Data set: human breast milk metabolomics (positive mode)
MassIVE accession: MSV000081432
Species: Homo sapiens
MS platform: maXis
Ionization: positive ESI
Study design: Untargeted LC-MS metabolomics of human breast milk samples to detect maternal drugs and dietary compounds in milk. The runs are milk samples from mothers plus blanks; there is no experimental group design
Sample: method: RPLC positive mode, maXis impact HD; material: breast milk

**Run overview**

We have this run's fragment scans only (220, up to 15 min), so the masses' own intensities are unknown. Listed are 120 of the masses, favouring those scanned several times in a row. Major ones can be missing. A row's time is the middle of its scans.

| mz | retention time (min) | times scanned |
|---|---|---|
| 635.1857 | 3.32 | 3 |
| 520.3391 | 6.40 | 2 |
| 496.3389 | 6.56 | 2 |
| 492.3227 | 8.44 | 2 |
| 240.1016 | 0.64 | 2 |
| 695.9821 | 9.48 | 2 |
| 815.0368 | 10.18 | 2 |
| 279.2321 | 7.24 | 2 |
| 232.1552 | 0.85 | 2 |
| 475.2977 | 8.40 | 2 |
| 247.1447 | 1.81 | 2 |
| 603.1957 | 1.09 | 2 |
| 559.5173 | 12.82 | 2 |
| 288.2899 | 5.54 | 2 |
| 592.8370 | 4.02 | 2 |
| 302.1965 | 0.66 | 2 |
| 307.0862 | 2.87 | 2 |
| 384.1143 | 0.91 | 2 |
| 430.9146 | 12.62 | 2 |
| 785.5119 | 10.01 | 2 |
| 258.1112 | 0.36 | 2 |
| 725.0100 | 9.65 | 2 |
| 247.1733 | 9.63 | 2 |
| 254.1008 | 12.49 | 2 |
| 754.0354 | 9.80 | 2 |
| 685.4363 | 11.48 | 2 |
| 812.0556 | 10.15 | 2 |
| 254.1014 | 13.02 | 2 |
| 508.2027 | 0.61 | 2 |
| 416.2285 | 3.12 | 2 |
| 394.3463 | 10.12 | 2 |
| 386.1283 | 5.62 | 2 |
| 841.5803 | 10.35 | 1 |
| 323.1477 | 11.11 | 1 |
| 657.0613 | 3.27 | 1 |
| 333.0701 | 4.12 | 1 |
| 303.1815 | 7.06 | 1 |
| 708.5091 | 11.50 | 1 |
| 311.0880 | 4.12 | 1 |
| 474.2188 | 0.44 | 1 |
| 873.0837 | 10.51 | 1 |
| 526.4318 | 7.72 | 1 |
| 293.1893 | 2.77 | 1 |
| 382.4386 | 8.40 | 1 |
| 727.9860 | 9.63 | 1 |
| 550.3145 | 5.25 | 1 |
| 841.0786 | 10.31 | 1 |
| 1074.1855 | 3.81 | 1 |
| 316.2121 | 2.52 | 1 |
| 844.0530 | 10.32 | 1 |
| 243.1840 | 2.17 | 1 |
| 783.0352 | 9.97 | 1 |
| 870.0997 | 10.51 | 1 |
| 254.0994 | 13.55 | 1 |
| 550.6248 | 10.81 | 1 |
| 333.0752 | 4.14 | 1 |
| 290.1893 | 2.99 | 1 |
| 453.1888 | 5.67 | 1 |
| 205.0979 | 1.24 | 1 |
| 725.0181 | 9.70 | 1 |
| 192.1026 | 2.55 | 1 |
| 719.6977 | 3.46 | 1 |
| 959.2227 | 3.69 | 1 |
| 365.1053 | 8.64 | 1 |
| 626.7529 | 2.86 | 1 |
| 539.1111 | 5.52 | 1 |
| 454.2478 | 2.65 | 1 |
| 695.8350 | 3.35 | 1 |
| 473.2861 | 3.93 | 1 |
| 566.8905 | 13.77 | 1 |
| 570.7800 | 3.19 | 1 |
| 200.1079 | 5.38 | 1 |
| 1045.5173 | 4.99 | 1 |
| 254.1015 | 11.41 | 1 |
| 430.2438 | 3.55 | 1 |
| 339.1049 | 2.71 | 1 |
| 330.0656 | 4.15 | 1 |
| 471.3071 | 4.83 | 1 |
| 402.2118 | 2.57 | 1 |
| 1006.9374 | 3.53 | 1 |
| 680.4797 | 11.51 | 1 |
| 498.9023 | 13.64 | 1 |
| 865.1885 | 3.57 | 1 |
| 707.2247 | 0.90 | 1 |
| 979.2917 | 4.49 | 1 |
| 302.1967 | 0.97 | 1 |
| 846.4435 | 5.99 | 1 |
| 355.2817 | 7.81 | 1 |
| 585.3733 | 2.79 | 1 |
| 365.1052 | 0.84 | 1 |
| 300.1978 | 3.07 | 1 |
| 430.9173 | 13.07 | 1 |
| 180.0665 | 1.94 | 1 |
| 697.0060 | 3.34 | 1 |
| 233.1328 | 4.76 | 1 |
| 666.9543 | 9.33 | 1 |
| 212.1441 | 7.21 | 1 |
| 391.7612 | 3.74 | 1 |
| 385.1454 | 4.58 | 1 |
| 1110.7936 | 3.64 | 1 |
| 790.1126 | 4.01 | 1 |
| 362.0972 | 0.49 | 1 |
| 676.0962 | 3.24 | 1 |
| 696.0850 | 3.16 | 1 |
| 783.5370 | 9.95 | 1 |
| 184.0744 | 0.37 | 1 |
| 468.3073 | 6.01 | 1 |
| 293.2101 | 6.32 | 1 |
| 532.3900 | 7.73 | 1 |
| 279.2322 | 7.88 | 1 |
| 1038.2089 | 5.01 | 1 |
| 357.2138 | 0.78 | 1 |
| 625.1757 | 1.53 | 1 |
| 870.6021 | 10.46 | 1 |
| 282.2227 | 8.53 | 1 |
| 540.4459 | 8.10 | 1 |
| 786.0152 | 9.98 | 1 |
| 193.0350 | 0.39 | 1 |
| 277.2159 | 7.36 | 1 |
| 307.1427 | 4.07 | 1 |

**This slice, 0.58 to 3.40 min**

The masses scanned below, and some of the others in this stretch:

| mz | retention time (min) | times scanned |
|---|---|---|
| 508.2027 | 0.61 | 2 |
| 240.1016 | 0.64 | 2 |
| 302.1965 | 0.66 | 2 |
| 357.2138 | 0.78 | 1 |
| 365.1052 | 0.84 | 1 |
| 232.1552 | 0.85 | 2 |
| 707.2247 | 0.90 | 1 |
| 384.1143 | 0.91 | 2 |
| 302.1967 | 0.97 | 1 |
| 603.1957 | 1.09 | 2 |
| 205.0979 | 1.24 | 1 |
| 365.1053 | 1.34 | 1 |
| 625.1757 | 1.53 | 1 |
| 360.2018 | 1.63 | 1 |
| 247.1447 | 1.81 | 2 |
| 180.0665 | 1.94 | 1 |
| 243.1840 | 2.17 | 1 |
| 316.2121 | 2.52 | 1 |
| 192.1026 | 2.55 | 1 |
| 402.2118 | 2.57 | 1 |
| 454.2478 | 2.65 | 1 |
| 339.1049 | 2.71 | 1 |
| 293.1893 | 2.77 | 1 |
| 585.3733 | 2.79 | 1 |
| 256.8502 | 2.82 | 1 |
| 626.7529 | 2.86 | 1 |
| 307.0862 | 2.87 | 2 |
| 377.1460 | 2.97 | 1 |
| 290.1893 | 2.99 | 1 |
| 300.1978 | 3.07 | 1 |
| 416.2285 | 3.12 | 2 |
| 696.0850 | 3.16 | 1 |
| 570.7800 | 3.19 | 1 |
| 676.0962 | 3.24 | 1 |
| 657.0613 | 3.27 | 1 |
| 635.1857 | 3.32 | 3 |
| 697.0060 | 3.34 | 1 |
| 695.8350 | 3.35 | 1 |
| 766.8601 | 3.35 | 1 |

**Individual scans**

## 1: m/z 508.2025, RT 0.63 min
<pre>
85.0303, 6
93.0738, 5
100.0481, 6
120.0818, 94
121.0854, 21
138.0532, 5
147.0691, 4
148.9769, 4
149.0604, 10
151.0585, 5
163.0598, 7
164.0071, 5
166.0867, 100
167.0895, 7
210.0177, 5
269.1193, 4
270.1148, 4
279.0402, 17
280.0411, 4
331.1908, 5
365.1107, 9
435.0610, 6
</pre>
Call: Fragments with one fitting formula: 120.0818 C8H10N+, 85.0303 C4H5O2+. Possible markers: 120.0818 (phenylalanine immonium).

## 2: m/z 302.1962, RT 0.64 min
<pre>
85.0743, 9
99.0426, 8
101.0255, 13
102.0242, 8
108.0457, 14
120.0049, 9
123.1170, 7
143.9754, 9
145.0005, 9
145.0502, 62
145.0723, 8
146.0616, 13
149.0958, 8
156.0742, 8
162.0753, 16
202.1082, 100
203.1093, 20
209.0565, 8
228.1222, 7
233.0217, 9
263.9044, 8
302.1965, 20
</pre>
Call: Best ion formula, uncertain: C15H28NO5+. This scan alone may not settle the call. Confidence 0.77.
Possible structures for C15H27NO5 [M+H]+ (probability): CC1(C)CC(O)CC(C)(C)N1CCOC(=O)CCC(=O)O: 7%; CC1(C)CC(O)CC(C)(C)N1CCOC(=O)CCOC=O: 6%; none of these: 87%
Peak assignments: 108.0457 C6H6NO+; 123.1170 C9H15+; 145.0502 C6H9O4+; 146.0616 C9H8NO+; 149.0958 C10H13O+; 162.0753 C6H12NO4+; 202.1082 C9H16NO4+; 228.1222 C11H18NO4+ loss of C4H10O; 302.1965 C15H28NO5+ precursor

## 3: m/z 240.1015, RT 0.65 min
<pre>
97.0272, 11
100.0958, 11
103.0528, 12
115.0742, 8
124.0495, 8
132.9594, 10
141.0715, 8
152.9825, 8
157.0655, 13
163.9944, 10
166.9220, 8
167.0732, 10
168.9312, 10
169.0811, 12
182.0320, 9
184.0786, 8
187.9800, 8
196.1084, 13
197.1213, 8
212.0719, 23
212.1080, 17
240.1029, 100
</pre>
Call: Best ion formula, uncertain: C15H14NO2+. This scan alone may not settle the call.

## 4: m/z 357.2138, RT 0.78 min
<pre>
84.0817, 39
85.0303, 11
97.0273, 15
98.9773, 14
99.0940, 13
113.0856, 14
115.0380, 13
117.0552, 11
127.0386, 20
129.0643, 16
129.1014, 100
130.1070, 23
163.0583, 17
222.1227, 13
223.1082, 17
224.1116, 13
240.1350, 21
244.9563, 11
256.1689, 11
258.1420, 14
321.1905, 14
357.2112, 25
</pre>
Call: Best ion formula, uncertain: C16H29N4O5+. This scan alone may not settle the call. Confidence 0.78.
Peak assignments: 84.0817 C5H10N+; 85.0303 C4H5O2+; 117.0552 C5H9O3+; 127.0386 C6H7O3+; 129.1014 C6H13N2O+; 222.1227 C11H16N3O2+; 223.1082 C11H15N2O3+; 240.1350 C11H18N3O3+; 321.1905 C16H25N4O3+ loss of 2 H2O; 357.2112 C16H29N4O5+ precursor

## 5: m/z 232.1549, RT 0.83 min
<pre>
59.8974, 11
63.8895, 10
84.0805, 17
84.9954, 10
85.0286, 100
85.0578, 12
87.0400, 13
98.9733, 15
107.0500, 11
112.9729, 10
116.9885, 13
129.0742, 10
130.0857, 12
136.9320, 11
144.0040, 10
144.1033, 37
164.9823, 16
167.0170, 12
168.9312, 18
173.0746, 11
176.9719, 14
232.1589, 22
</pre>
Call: Best ion formula, uncertain: C11H22NO4+. Confidence 0.74.
Peak assignments: 84.0805 C5H10N+; 85.0286 C4H5O2+; 107.0500 C7H7O+; 130.0857 C6H12NO2+; 144.1033 C7H14NO2+ loss of C4H8O2

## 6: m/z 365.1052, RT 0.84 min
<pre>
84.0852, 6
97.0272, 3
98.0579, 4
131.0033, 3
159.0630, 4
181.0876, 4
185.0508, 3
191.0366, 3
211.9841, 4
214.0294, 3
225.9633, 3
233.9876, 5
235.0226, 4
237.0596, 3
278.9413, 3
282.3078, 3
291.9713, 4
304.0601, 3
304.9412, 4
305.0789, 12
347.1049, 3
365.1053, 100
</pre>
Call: Best ion formula, uncertain: C12H22NaO11+. This scan alone may not settle the call.

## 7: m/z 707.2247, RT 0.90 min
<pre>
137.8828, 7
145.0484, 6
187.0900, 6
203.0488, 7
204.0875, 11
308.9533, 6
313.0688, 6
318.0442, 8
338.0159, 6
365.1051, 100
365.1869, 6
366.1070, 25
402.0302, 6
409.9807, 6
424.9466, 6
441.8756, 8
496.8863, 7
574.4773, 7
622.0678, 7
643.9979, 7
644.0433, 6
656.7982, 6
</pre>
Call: Best ion formula, uncertain: C24H44NaO22+. This scan alone may not settle the call. Confidence 0.77.

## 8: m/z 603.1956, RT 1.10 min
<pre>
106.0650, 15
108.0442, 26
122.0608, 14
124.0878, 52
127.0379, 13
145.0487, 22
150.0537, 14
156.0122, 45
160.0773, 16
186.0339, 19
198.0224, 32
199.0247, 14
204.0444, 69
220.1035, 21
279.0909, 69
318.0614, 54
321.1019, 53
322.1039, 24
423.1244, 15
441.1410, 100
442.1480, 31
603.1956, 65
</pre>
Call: Tentatively Cc1cc(C)nc(NS(=O)(=O)c2ccc(NC3OC(CO)C(OC4OC(CO)C(O)C(O)C4O)C(O)C3O)cc2)n1 or a related isomer (C24H34N4O12S, [M+H]+). Confidence 0.60. Likely class: Benzene and substituted derivatives.
Peak assignments: 106.0650 C7H8N+; 108.0442 C6H6NO+; 122.0608 C7H8NO+; 124.0878 C6H10N3+; 156.0122 C6H6NO2S+; 160.0773 C10H10NO+; 198.0224 C8H8NO3S+; 603.1956 C24H35N4O12S+ precursor

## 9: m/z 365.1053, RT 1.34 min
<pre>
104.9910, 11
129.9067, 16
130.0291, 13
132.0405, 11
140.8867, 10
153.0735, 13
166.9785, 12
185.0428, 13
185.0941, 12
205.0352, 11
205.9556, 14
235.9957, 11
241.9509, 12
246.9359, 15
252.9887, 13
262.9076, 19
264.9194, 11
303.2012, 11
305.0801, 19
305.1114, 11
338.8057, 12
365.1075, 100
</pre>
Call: Best ion formula, uncertain: C12H22NaO11+. This scan alone may not settle the call. Some main peaks are unassigned, so the spectrum may be mixed.

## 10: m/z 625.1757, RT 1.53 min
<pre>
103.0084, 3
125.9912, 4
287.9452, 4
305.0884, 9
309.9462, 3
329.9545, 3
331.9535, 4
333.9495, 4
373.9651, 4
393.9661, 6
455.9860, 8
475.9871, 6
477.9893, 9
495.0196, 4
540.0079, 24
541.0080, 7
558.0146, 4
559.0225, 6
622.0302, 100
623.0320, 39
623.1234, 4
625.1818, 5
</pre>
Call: Composition C28H33O16+; not identified further. Some main peaks are unassigned, so the spectrum may be mixed.

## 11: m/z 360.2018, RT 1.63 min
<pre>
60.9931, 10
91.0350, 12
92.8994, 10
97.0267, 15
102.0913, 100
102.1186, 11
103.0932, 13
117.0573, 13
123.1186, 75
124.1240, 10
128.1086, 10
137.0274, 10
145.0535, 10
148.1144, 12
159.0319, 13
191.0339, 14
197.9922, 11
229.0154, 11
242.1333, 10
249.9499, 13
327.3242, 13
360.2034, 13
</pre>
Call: Fragments with one fitting formula: 128.1086 C7H14NO+, 123.1186 C9H15+.

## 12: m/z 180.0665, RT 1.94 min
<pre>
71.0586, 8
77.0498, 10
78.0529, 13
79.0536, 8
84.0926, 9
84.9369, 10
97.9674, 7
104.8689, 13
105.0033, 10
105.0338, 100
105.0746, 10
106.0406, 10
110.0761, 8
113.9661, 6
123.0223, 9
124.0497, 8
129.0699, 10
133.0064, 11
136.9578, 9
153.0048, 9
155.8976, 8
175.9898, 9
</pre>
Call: Composition C9H10NO3+; not identified further. Confidence 0.98. Likely class: Benzene and substituted derivatives. This scan alone may not settle the call.
Peak assignments: 79.0536 C6H7+; 105.0338 C7H5O+ loss of C2H5NO2

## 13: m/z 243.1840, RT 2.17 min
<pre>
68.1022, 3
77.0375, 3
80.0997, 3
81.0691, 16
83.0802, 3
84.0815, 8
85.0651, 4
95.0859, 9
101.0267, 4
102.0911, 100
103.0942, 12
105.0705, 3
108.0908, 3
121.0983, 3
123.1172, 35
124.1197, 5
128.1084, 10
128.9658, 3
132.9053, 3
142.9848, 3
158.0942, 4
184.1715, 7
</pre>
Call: Fragments with one fitting formula: 95.0859 C7H11+, 84.0815 C5H10N+.

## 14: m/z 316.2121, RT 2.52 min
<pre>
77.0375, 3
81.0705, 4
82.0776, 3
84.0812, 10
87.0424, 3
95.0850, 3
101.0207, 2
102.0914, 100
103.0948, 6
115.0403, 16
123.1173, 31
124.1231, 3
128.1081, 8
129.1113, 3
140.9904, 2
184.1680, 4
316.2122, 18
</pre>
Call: Likely formula C16H29NO5 ([M+H]+, ion C16H30NO5+). Confidence 0.88. Likely class: Fatty Acyls.
Possible structures for C16H29NO5 [M+H]+ (probability): COC(=O)CCC(=O)OCCN1C(C)(C)CC(O)CC1(C)C: 11%; CC1(C)CC(OC(=O)CCCC(=O)O)CC(C)(C)N1CCO (in silico): 3%; COC(=O)CCC(=O)OC1CC(C)(C)N(CCO)C(C)(C)C1 (in silico): 3%; none of these: 83%
Peak assignments: 81.0705 C6H9+; 84.0812 C5H10N+; 102.0914 C5H12NO+; 115.0403 C5H7O3+; 123.1173 C9H15+; 128.1081 C7H14NO+; 316.2122 C16H30NO5+ precursor

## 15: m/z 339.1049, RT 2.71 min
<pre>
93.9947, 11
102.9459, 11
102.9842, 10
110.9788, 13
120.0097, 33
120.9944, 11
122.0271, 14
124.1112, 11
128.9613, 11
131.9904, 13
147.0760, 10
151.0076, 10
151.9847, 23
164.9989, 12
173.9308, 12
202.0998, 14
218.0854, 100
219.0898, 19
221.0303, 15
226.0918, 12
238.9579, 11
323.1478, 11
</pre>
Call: Best ion formula, uncertain: C12H23N2O5S2+. This scan alone may not settle the call. Confidence 0.72.
Possible structures for C12H22N2O5S2 [M+H]+ (probability): CCCCCC(=O)NC(CSSCC(N)C(=O)O)C(=O)O: 25%; CCCCCC(=O)C(SSCC(N)C(=O)O)C(N)C(=O)O: 3%; none of these: 72%
Peak assignments: 93.9947 CH4NO2S+; 102.9842 C3H3O2S+; 120.9944 C3H5O3S+; 122.0271 C3H8NO2S+; 124.1112 C8H14N+; 147.0760 C5H11N2O3+; 151.0076 C4H7O4S+; 151.9847 C3H6NO2S2+; 173.9308 C4NO3S2+; 218.0854 C9H16NO3S+; 221.0303 C8H13O3S2+

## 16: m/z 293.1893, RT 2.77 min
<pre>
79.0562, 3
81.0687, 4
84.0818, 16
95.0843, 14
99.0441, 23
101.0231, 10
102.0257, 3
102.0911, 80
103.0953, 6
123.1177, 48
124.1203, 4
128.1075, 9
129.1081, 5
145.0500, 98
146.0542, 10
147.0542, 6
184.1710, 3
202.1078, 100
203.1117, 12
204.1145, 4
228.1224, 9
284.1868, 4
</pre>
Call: Fragments with one fitting formula: 123.1177 C9H15+, 84.0818 C5H10N+. Possible markers: 84.0818 (lysine or pipecolate immonium).

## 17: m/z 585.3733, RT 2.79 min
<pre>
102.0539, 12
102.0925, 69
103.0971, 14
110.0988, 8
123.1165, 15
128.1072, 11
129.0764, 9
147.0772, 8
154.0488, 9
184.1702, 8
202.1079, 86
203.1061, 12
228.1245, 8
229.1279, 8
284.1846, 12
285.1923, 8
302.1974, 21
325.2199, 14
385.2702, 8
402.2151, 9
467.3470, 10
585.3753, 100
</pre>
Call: Best ion formula, uncertain: C30H53N2O9+. Confidence 0.74.
Peak assignments: 102.0539 C4H8NO2+; 102.0925 C5H12NO+; 123.1165 C9H15+; 128.1072 C7H14NO+; 147.0772 C5H11N2O3+; 154.0488 C7H8NO3+; 184.1702 C11H22NO+; 202.1079 C9H16NO4+; 203.1061 C13H15O2+; 228.1245 C11H18NO4+; 284.1846 C15H26NO4+; 302.1974 C15H28NO5+; 325.2199 C15H33O7+; 385.2702 C20H37N2O5+; 402.2151 C19H32NO8+; 467.3470 C26H47N2O5+; 585.3753 C30H53N2O9+ precursor

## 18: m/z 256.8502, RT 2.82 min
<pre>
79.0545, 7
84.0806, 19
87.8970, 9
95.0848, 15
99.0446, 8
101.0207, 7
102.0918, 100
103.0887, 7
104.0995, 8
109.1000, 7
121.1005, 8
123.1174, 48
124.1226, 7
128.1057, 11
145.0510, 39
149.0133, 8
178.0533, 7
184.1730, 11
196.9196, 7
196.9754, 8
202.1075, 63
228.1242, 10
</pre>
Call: Unassigned.

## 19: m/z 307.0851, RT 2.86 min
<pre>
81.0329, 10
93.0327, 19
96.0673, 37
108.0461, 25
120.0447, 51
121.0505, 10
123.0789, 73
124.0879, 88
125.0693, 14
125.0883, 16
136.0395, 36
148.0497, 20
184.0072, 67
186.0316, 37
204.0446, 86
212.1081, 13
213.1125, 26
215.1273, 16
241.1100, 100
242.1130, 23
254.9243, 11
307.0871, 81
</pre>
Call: [M+H]+ of C13H14N4O3S; best candidate, uncertain: Cc1cc(C)nc(NS(=O)(=O)c2ccc(NC=O)cc2)n1. Confidence 0.70. Likely class: Benzene and substituted derivatives.
Possible structures for C13H14N4O3S [M+H]+ (probability): Cc1cc(C)nc(NS(=O)(=O)c2ccc(NC=O)cc2)n1: 70%; none of these: 30%
Peak assignments: 81.0329 C5H5O+; 93.0327 C6H5O+; 108.0461 C6H6NO+; 120.0447 C7H6NO+; 124.0879 C6H10N3+; 136.0395 C7H6NO2+; 148.0497 C7H6N3O+; 184.0072 C7H6NO3S+; 204.0446 C6H10N3O3S+; 213.1125 C12H13N4+ loss of CH2O3S; 241.1100 C13H13N4O+ loss of H2O2S; 307.0871 C13H15N4O3S+ precursor

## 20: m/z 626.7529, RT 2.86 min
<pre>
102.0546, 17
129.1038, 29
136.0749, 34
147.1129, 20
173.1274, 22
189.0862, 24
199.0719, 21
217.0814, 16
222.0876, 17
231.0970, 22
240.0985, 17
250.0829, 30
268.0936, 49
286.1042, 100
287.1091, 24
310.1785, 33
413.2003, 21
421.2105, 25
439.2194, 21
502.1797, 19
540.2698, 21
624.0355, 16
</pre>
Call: Fragments with one fitting formula: 129.1038 C6H13N2O+, 102.0546 C4H8NO2+.

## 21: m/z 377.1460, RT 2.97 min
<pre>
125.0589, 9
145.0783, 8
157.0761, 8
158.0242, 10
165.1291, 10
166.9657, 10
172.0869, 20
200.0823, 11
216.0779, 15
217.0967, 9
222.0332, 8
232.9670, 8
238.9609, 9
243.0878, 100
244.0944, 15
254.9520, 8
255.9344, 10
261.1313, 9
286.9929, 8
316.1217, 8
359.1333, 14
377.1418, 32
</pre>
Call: [M+H]+ of C17H20N4O6, probably Riboflavin, Cc1cc2nc3c(=O)[nH]c(=O)nc-3n(CC(O)C(O)C(O)CO)c2cc1C. Confidence 0.77. Likely class: Pteridines and derivatives.
Possible structures for C17H20N4O6 [M+H]+ (probability): Riboflavin, Cc1cc2nc3c(=O)[nH]c(=O)nc-3n(CC(O)C(O)C(O)CO)c2cc1C: 77%; Cc1cc2nc3[nH]c(=O)n(CC(O)C(O)C(O)CO)c(=O)c3nc2cc1C: 4%; Cc1cc2nc(-c3nnco3)c(=O)n(CC(O)C(O)C(O)CO)c2cc1C: 4%; none of these: 15%
Peak assignments: 125.0589 C7H9O2+; 157.0761 C10H9N2+; 165.1291 C11H17O+; 172.0869 C10H10N3+; 200.0823 C11H10N3O+; 216.0779 C11H10N3O2+; 217.0967 C12H13N2O2+; 244.0944 C9H14N3O5+; 359.1333 C17H19N4O5+ loss of H2O

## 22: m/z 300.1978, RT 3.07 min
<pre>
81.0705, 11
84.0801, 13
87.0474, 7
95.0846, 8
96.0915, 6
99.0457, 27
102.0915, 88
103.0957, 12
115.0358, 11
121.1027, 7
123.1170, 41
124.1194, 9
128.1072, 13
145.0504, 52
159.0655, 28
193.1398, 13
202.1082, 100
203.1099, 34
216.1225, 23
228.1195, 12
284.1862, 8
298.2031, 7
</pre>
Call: Likely magnesium adduct ion: MgC12H31NO4Na+. Confidence 0.56.

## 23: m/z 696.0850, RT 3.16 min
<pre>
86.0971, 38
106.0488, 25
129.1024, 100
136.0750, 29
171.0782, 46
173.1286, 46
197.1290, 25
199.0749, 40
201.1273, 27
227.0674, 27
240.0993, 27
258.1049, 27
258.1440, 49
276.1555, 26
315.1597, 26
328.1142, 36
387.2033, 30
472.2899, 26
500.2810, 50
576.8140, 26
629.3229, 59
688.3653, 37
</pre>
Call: Fragments with one fitting formula: 106.0488 C3H8NO3+, 86.0971 C5H12N+. Possible markers: 86.0971 (leucine or isoleucine immonium).

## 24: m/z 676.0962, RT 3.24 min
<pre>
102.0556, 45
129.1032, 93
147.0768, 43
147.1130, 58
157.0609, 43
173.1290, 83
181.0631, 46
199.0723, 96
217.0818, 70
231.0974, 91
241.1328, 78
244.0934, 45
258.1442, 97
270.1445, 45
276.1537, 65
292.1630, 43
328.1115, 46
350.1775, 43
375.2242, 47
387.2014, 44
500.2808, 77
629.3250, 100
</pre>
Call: Fragments with one fitting formula: 102.0556 C4H8NO2+.

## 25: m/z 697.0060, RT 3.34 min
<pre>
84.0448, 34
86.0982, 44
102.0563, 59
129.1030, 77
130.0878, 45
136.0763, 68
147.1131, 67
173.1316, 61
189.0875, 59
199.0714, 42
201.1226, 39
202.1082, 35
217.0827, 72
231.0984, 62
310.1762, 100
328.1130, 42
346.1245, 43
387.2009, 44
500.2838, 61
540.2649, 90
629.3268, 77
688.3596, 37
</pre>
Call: Fragments with one fitting formula: 130.0878 C6H12NO2+, 102.0563 C4H8NO2+, 86.0982 C5H12N+, 84.0448 C4H6NO+. Possible markers: 86.0982 (leucine or isoleucine immonium), 84.0448 (glutamate or glutamine fragment).

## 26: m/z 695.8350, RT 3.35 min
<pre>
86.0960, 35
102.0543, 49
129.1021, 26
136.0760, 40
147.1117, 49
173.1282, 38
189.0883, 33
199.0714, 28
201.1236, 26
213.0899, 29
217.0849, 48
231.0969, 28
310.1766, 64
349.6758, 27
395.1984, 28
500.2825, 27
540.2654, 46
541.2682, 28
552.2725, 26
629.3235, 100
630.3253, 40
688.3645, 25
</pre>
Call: Fragments with one fitting formula: 147.1117 C6H15N2O2+, 102.0543 C4H8NO2+, 86.0960 C5H12N+. Possible markers: 86.0960 (leucine or isoleucine immonium).

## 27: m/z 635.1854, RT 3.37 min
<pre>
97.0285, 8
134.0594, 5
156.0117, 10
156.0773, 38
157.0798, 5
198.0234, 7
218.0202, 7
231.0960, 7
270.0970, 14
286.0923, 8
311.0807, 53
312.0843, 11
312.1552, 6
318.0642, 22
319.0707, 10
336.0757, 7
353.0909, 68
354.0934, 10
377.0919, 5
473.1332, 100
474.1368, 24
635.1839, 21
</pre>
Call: [M+H]+ of C24H34N4O14S; probably COc1cc(NS(=O)(=O)c2ccc(NC3OC(CO)C(OC4OC(CO)C(O)C(O)C4O)C(O)C3O)cc2)nc(OC)n1 or a near isomer. Confidence 0.73.
Peak assignments: 97.0285 C5H5O2+; 134.0594 C8H8NO+; 156.0117 C6H6NO2S+; 156.0773 C6H10N3O2+; 635.1839 C24H35N4O14S+ precursor

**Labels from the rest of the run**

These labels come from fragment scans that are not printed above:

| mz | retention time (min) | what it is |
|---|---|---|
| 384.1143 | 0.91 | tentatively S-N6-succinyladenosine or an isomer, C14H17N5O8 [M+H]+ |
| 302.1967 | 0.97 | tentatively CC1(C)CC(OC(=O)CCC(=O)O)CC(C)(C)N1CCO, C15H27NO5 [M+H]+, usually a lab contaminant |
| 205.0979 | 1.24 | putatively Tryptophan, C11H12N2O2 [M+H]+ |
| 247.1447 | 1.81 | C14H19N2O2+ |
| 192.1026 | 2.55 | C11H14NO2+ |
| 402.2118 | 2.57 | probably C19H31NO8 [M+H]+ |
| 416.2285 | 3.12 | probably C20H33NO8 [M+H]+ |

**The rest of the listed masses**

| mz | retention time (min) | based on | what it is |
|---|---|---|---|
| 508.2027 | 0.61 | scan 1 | unknown |
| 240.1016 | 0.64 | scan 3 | tentatively C15H14NO2+ |
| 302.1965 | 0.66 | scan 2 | tentatively C15H28NO5+ |
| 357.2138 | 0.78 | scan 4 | tentatively C16H29N4O5+ |
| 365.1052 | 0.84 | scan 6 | tentatively C12H22NaO11+ |
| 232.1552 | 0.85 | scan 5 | tentatively C11H22NO4+ |
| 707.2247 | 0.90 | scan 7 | tentatively C24H44NaO22+ |
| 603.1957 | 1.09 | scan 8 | tentatively Cc1cc(C)nc(NS(=O)(=O)c2ccc(NC3OC(CO)C(OC4OC(CO)C(O)C(O)C4O)C(O)C3O)cc2)n1 or an isomer, C24H34N4O12S [M+H]+ |
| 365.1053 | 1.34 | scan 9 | tentatively C12H22NaO11+ (the spectrum may be mixed) |
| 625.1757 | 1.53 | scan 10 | probably C28H33O16+ (the spectrum may be mixed) |
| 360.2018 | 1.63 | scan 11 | unknown |
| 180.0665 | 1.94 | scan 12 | probably C9H10NO3+ |
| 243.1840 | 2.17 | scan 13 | unknown |
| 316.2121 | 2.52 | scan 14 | probably C16H29NO5 [M+H]+ |
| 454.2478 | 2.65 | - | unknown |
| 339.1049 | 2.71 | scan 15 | tentatively C12H23N2O5S2+ |
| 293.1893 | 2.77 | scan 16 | unknown |
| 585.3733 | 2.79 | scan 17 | tentatively C30H53N2O9+ |
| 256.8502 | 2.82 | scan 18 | unknown |
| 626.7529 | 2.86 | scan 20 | unknown |
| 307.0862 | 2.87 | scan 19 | tentatively Cc1cc(C)nc(NS(=O)(=O)c2ccc(NC=O)cc2)n1, C13H14N4O3S [M+H]+ |
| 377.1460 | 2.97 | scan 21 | likely Riboflavin, C17H20N4O6 [M+H]+ |
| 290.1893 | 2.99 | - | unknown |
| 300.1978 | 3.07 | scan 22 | probably a magnesium adduct ion |
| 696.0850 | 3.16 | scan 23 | unknown |
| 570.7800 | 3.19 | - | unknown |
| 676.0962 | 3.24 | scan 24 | unknown |
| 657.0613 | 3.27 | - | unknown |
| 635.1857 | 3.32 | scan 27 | likely COc1cc(NS(=O)(=O)c2ccc(NC3OC(CO)C(OC4OC(CO)C(O)C(O)C4O)C(O)C3O)cc2)nc(OC)n1 or an isomer, C24H34N4O14S [M+H]+ |
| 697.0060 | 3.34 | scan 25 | unknown |
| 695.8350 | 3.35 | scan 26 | unknown |
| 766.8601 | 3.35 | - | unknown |